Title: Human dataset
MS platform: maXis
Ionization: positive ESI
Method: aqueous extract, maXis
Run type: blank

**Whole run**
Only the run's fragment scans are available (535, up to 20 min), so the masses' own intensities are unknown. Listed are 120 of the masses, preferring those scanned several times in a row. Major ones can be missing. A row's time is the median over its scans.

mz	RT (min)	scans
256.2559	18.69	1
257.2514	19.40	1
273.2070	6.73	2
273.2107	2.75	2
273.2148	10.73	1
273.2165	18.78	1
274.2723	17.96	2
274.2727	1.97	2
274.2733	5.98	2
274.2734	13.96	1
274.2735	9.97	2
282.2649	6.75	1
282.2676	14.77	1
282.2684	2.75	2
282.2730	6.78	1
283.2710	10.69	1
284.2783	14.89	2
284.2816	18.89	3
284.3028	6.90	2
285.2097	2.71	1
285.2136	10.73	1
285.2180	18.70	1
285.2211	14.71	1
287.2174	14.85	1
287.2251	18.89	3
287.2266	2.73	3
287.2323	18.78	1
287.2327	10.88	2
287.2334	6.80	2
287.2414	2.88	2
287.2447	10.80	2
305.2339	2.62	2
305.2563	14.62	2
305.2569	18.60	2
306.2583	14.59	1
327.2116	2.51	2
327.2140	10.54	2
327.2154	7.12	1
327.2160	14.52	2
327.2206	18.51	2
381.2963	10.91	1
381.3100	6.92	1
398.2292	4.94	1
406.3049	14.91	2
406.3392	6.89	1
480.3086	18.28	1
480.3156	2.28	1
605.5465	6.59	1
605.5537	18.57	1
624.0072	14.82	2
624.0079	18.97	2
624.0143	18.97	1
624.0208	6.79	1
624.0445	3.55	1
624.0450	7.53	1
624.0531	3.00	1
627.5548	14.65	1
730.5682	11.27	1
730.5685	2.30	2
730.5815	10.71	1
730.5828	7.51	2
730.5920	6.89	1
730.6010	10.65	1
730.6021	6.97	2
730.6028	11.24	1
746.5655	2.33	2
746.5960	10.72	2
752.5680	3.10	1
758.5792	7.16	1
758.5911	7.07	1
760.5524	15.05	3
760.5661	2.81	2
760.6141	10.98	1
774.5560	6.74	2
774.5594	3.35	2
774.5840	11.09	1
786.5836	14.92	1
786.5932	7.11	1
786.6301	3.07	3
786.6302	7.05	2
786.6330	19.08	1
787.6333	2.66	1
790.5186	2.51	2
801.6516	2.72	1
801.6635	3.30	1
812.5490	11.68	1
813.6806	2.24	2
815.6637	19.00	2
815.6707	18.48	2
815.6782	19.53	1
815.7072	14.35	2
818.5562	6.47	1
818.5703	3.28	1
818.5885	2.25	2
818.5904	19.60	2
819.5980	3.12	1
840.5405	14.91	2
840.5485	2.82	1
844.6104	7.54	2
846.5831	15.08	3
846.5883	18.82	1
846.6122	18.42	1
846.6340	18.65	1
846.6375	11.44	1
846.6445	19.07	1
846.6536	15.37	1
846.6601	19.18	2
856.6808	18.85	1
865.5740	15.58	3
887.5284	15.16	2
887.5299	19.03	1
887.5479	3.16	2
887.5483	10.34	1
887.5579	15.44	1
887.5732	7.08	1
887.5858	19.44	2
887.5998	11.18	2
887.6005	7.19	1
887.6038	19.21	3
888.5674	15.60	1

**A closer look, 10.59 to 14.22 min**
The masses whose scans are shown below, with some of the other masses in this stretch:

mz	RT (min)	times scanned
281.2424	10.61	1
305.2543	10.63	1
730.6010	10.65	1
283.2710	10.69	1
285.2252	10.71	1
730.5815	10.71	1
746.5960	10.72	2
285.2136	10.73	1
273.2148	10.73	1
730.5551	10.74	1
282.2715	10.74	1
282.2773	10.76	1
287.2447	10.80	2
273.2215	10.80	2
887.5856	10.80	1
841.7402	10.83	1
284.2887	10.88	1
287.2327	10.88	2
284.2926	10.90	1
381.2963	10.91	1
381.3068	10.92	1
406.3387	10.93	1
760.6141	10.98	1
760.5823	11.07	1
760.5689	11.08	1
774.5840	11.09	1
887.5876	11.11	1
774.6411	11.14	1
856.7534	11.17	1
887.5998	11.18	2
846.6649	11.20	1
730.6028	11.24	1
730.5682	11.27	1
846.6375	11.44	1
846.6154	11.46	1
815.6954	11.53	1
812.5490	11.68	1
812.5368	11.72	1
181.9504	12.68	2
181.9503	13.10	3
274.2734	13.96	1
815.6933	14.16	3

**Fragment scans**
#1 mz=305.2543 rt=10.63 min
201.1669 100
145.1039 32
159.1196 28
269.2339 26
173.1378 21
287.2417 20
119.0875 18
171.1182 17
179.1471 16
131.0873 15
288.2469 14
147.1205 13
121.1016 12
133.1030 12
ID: Neutral losses: 2 H2O to 269.2339. Small ions: 173.1378 C7H17N4O+. No formula scored well. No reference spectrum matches.

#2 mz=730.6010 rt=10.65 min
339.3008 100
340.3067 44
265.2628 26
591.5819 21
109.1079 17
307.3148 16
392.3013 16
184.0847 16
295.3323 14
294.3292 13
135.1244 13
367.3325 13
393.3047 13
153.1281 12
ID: Small ions: 153.1281 C10H17O+. No formula scored well. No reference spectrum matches.

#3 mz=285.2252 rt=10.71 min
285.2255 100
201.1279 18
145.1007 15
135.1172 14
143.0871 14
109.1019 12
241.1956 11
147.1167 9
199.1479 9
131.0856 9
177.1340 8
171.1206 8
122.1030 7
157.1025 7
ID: Small ions: 109.1019 C8H13+. No formula scored well. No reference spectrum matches.

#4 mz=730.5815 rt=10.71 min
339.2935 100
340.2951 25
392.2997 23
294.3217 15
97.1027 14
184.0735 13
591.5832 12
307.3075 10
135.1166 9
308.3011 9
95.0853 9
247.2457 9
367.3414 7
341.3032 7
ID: Small ions: 135.1166 C10H15+, 95.0853 C7H11+. No formula scored well. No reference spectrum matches.

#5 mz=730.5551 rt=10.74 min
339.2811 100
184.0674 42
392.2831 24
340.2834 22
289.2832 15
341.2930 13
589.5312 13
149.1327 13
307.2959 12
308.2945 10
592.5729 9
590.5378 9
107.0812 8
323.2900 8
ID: Small ions: 149.1327 C11H17+. No formula scored well. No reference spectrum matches.

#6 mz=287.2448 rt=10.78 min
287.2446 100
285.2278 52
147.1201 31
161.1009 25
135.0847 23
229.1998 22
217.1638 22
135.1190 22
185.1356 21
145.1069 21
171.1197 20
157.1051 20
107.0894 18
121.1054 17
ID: Best ion formula, uncertain: C14H31N4O2+. This spectrum alone may not be enough to confirm it. Much of the strong signal is not assigned to this ion.

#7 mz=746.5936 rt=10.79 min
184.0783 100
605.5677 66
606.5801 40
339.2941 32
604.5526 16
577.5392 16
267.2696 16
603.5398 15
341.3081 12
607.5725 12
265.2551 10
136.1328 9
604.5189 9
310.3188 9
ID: No formula scored well. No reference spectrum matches.

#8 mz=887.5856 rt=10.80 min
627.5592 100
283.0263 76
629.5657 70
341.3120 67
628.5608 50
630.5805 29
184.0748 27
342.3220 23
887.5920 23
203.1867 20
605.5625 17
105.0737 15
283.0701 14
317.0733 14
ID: No formula scored well. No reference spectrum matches.

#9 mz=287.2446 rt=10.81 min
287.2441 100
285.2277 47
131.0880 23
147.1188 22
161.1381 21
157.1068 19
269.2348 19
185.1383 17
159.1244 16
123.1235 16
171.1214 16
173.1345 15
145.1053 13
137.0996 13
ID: Neutral losses: H2O to 269.2348. Small ions: 161.1381 C6H17N4O+. No formula scored well. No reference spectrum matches.

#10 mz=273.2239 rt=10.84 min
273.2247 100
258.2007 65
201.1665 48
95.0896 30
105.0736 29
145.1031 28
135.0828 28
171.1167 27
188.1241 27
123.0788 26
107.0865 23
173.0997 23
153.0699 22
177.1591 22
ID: Small ions: 107.0865 C8H11+. No formula scored well. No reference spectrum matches.

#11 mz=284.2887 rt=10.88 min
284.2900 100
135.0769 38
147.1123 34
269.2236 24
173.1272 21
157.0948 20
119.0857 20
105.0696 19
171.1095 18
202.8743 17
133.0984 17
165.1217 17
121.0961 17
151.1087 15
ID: No formula scored well. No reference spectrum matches.

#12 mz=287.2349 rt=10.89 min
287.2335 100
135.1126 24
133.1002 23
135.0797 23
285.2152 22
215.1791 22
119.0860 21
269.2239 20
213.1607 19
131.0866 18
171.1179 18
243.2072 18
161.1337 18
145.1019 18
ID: Ion formula C20H31O+; adduct and structure open.

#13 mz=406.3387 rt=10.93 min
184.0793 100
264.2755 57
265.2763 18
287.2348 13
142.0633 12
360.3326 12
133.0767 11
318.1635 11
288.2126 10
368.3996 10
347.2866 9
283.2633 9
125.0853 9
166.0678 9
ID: Neutral losses: CH2O2 to 360.3326. No formula scored well. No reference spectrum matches.

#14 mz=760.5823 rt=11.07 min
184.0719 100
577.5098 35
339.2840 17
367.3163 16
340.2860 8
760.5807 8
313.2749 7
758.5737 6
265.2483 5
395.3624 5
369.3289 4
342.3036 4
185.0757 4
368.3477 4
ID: phosphatidylcholine; PC 34:1; C42H82NO8P; [M+H]+.
Annotated peaks: 184.0719 C5H15NO4P+

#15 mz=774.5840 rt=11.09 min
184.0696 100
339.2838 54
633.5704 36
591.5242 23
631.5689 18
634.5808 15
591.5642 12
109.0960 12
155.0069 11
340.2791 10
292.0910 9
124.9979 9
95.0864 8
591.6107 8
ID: Small ions: 95.0864 C7H11+. No formula scored well. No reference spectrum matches.

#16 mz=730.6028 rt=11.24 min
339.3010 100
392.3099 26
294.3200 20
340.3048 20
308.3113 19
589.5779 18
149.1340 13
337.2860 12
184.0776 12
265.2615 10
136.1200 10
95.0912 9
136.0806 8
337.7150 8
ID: No formula scored well. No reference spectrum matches.

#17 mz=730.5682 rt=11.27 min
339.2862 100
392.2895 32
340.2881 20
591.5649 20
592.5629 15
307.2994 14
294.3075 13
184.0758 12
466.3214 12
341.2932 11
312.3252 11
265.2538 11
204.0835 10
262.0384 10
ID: Best ion formula, uncertain: C41H81NO7P+. (p = 0.74). Likely class: Glycerophospholipids.
Annotated peaks: 184.0758 C12H10NO+ | 265.2538 C18H33O+ | 307.2994 C21H39O+ | 312.3252 C20H42NO+ | 339.2862 C21H39O3+ | 392.2895 C20H43NO4P+ | 592.5629 C38H74NO3+ (C3H7O4P lost)

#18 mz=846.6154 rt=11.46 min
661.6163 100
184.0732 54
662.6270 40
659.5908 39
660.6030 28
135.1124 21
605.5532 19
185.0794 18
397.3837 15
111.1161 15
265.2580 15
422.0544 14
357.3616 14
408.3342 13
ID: PS 40:1, C46H88NO10P, [M+H]+; phosphatidylserine by its class-specific fragments.
Annotated peaks: 111.1161 C8H15+ | 397.3837 C29H49+ | 605.5532 C39H73O4+ | 660.6030 C39H83NO4P+ (C7H6O6 lost) | 661.6163 C43H81O4+ (C3H8NO6P lost)

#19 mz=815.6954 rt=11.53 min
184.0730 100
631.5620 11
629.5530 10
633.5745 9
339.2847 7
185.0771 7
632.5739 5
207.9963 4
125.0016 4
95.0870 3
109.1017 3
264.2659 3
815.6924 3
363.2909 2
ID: sphingomyelin; SM 42:1;O2; C47H95N2O6P; [M+H]+.
Annotated peaks: 184.0730 C5H15NO4P+ | 632.5739 C37H79NO4P+ (C10H17NO2 lost) | 815.6924 C47H96N2O6P+ (precursor)

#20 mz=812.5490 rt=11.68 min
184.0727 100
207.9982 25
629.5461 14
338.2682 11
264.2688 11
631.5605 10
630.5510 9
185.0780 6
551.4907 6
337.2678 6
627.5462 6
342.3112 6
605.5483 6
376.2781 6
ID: Best ion formula, uncertain: C44H79NO10P+. This scan alone may not settle the call. (p = 0.77).
Annotated peaks: 184.0727 C5H15NO4P+ | 264.2688 C18H34N+ | 338.2682 C20H36NO3+ | 605.5483 C39H73O4+ | 627.5462 C38H76O4P+ (C6H3NO6 lost) | 629.5461 C41H73O4+ (C3H6NO6P lost)

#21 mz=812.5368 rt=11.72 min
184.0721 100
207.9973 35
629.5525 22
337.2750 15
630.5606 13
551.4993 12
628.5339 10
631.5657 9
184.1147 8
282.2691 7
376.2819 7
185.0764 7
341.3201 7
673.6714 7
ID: Tentatively the lipid PS 38:4 (C44H78NO10P, [M+H]+). (p = 0.57).
Annotated peaks: 184.0721 C5H15NO4P+ | 341.3201 C25H41+ | 376.2819 C23H38NO3+ | 551.4993 C35H67O4+ | 629.5525 C41H73O4+ (C3H6NO6P lost) | 631.5657 C41H75O4+ (C3H4NO6P lost)

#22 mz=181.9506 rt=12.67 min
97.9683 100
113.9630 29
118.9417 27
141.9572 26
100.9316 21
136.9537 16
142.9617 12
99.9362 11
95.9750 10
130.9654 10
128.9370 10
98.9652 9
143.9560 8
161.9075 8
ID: Likely inorganic or metal-containing ion. (p = 0.80)

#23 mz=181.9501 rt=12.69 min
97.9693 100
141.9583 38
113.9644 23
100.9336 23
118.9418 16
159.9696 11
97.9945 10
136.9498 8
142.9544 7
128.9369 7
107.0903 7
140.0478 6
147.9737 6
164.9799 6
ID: Likely inorganic or metal-containing ion. (p = 0.80)

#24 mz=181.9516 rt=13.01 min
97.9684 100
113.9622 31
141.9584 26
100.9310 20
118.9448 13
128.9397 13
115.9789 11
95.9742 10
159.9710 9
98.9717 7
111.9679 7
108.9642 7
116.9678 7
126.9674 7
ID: Likely inorganic or metal-containing ion. (p = 0.80)

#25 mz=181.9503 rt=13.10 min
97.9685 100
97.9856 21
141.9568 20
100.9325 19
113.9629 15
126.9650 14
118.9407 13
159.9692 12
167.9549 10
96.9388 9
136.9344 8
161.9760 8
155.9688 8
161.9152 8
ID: Likely inorganic or metal-containing ion. This scan alone may not settle the call. (p = 0.78)

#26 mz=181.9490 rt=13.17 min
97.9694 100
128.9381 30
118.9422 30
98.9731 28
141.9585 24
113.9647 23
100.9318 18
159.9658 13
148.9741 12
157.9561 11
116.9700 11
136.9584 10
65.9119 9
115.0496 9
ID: Likely inorganic or metal-containing ion. (p = 0.80)

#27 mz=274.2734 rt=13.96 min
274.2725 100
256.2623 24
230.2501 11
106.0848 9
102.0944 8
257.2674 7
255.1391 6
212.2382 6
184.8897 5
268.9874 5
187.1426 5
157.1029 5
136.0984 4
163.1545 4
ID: Ion formula C16H36NO2+; adduct and structure open.

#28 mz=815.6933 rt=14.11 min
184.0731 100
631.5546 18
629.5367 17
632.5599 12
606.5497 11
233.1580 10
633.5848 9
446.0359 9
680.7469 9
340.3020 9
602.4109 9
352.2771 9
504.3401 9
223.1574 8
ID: Fragments are those of a sphingomyelin. Mass fits SM 42:1;O2, C47H95N2O6P, as [M+H]+. Sum composition; the individual chains are not resolved.
Annotated peaks: 184.0731 C5H15NO4P+ | 504.3401 C26H51NO6P+ | 629.5367 C36H74N2O4P+ (C11H22O2 lost) | 631.5546 C36H76N2O4P+ (C11H20O2 lost)

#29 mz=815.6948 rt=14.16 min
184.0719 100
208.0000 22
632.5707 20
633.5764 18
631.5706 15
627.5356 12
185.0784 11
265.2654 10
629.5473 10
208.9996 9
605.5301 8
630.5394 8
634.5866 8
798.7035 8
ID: Level 3: SM 42:1;O2 | C47H95N2O6P | [M+H]+.
Annotated peaks: 184.0719 C5H15NO4P+ | 208.0000 C5H7NO6P+ | 265.2654 C17H33N2+ | 605.5301 C35H74O5P+ | 632.5707 C37H79NO4P+ (C10H17NO2 lost)

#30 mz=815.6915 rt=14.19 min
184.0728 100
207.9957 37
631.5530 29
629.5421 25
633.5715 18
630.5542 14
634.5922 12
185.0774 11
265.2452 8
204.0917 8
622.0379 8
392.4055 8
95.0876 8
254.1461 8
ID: Tentatively the lipid SM 42:1;O2 (C47H95N2O6P, [M+H]+). This scan alone may not settle the call. (p = 0.68).
Annotated peaks: 184.0728 C5H15NO4P+ | 630.5542 C37H77NO4P+ (C10H19NO2 lost) | 631.5530 C36H76N2O4P+ (C11H20O2 lost)

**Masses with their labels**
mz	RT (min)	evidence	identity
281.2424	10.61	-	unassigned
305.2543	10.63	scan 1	unassigned
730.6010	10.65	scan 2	unassigned
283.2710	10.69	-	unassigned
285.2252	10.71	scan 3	unassigned
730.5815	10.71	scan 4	unassigned
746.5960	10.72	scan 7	unassigned
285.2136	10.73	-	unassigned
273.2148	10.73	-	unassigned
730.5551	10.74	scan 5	unassigned
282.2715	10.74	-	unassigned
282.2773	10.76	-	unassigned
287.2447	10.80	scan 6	tentatively C14H31N4O2+ (the spectrum may be mixed)
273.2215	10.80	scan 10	unassigned
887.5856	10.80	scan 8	unassigned
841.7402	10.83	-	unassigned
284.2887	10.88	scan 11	unassigned
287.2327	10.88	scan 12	probably C20H31O+
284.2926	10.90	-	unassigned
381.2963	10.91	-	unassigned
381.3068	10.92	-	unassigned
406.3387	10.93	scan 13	unassigned
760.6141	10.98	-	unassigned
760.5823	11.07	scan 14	PC 34:1, C42H82NO8P [M+H]+
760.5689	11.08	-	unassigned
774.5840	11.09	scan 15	unassigned
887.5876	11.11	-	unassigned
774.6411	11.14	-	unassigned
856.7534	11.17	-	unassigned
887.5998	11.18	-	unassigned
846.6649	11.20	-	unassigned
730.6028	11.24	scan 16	unassigned
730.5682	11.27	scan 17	tentatively C41H81NO7P+
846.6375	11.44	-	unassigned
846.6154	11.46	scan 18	PS 40:1, C46H88NO10P [M+H]+
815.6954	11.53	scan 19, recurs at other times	SM 42:1;O2, C47H95N2O6P [M+H]+ (perhaps background, or a peak's tail)
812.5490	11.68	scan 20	tentatively C44H79NO10P+
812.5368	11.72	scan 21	tentatively PS 38:4, C44H78NO10P [M+H]+
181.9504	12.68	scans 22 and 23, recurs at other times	probably an inorganic or metal-containing ion (perhaps background, or a peak's tail)
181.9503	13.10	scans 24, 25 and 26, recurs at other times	probably an inorganic or metal-containing ion (perhaps background, or a peak's tail)
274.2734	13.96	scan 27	probably C16H36NO2+
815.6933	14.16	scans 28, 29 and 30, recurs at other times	SM 42:1;O2, C47H95N2O6P [M+H]+ (perhaps background, or a peak's tail)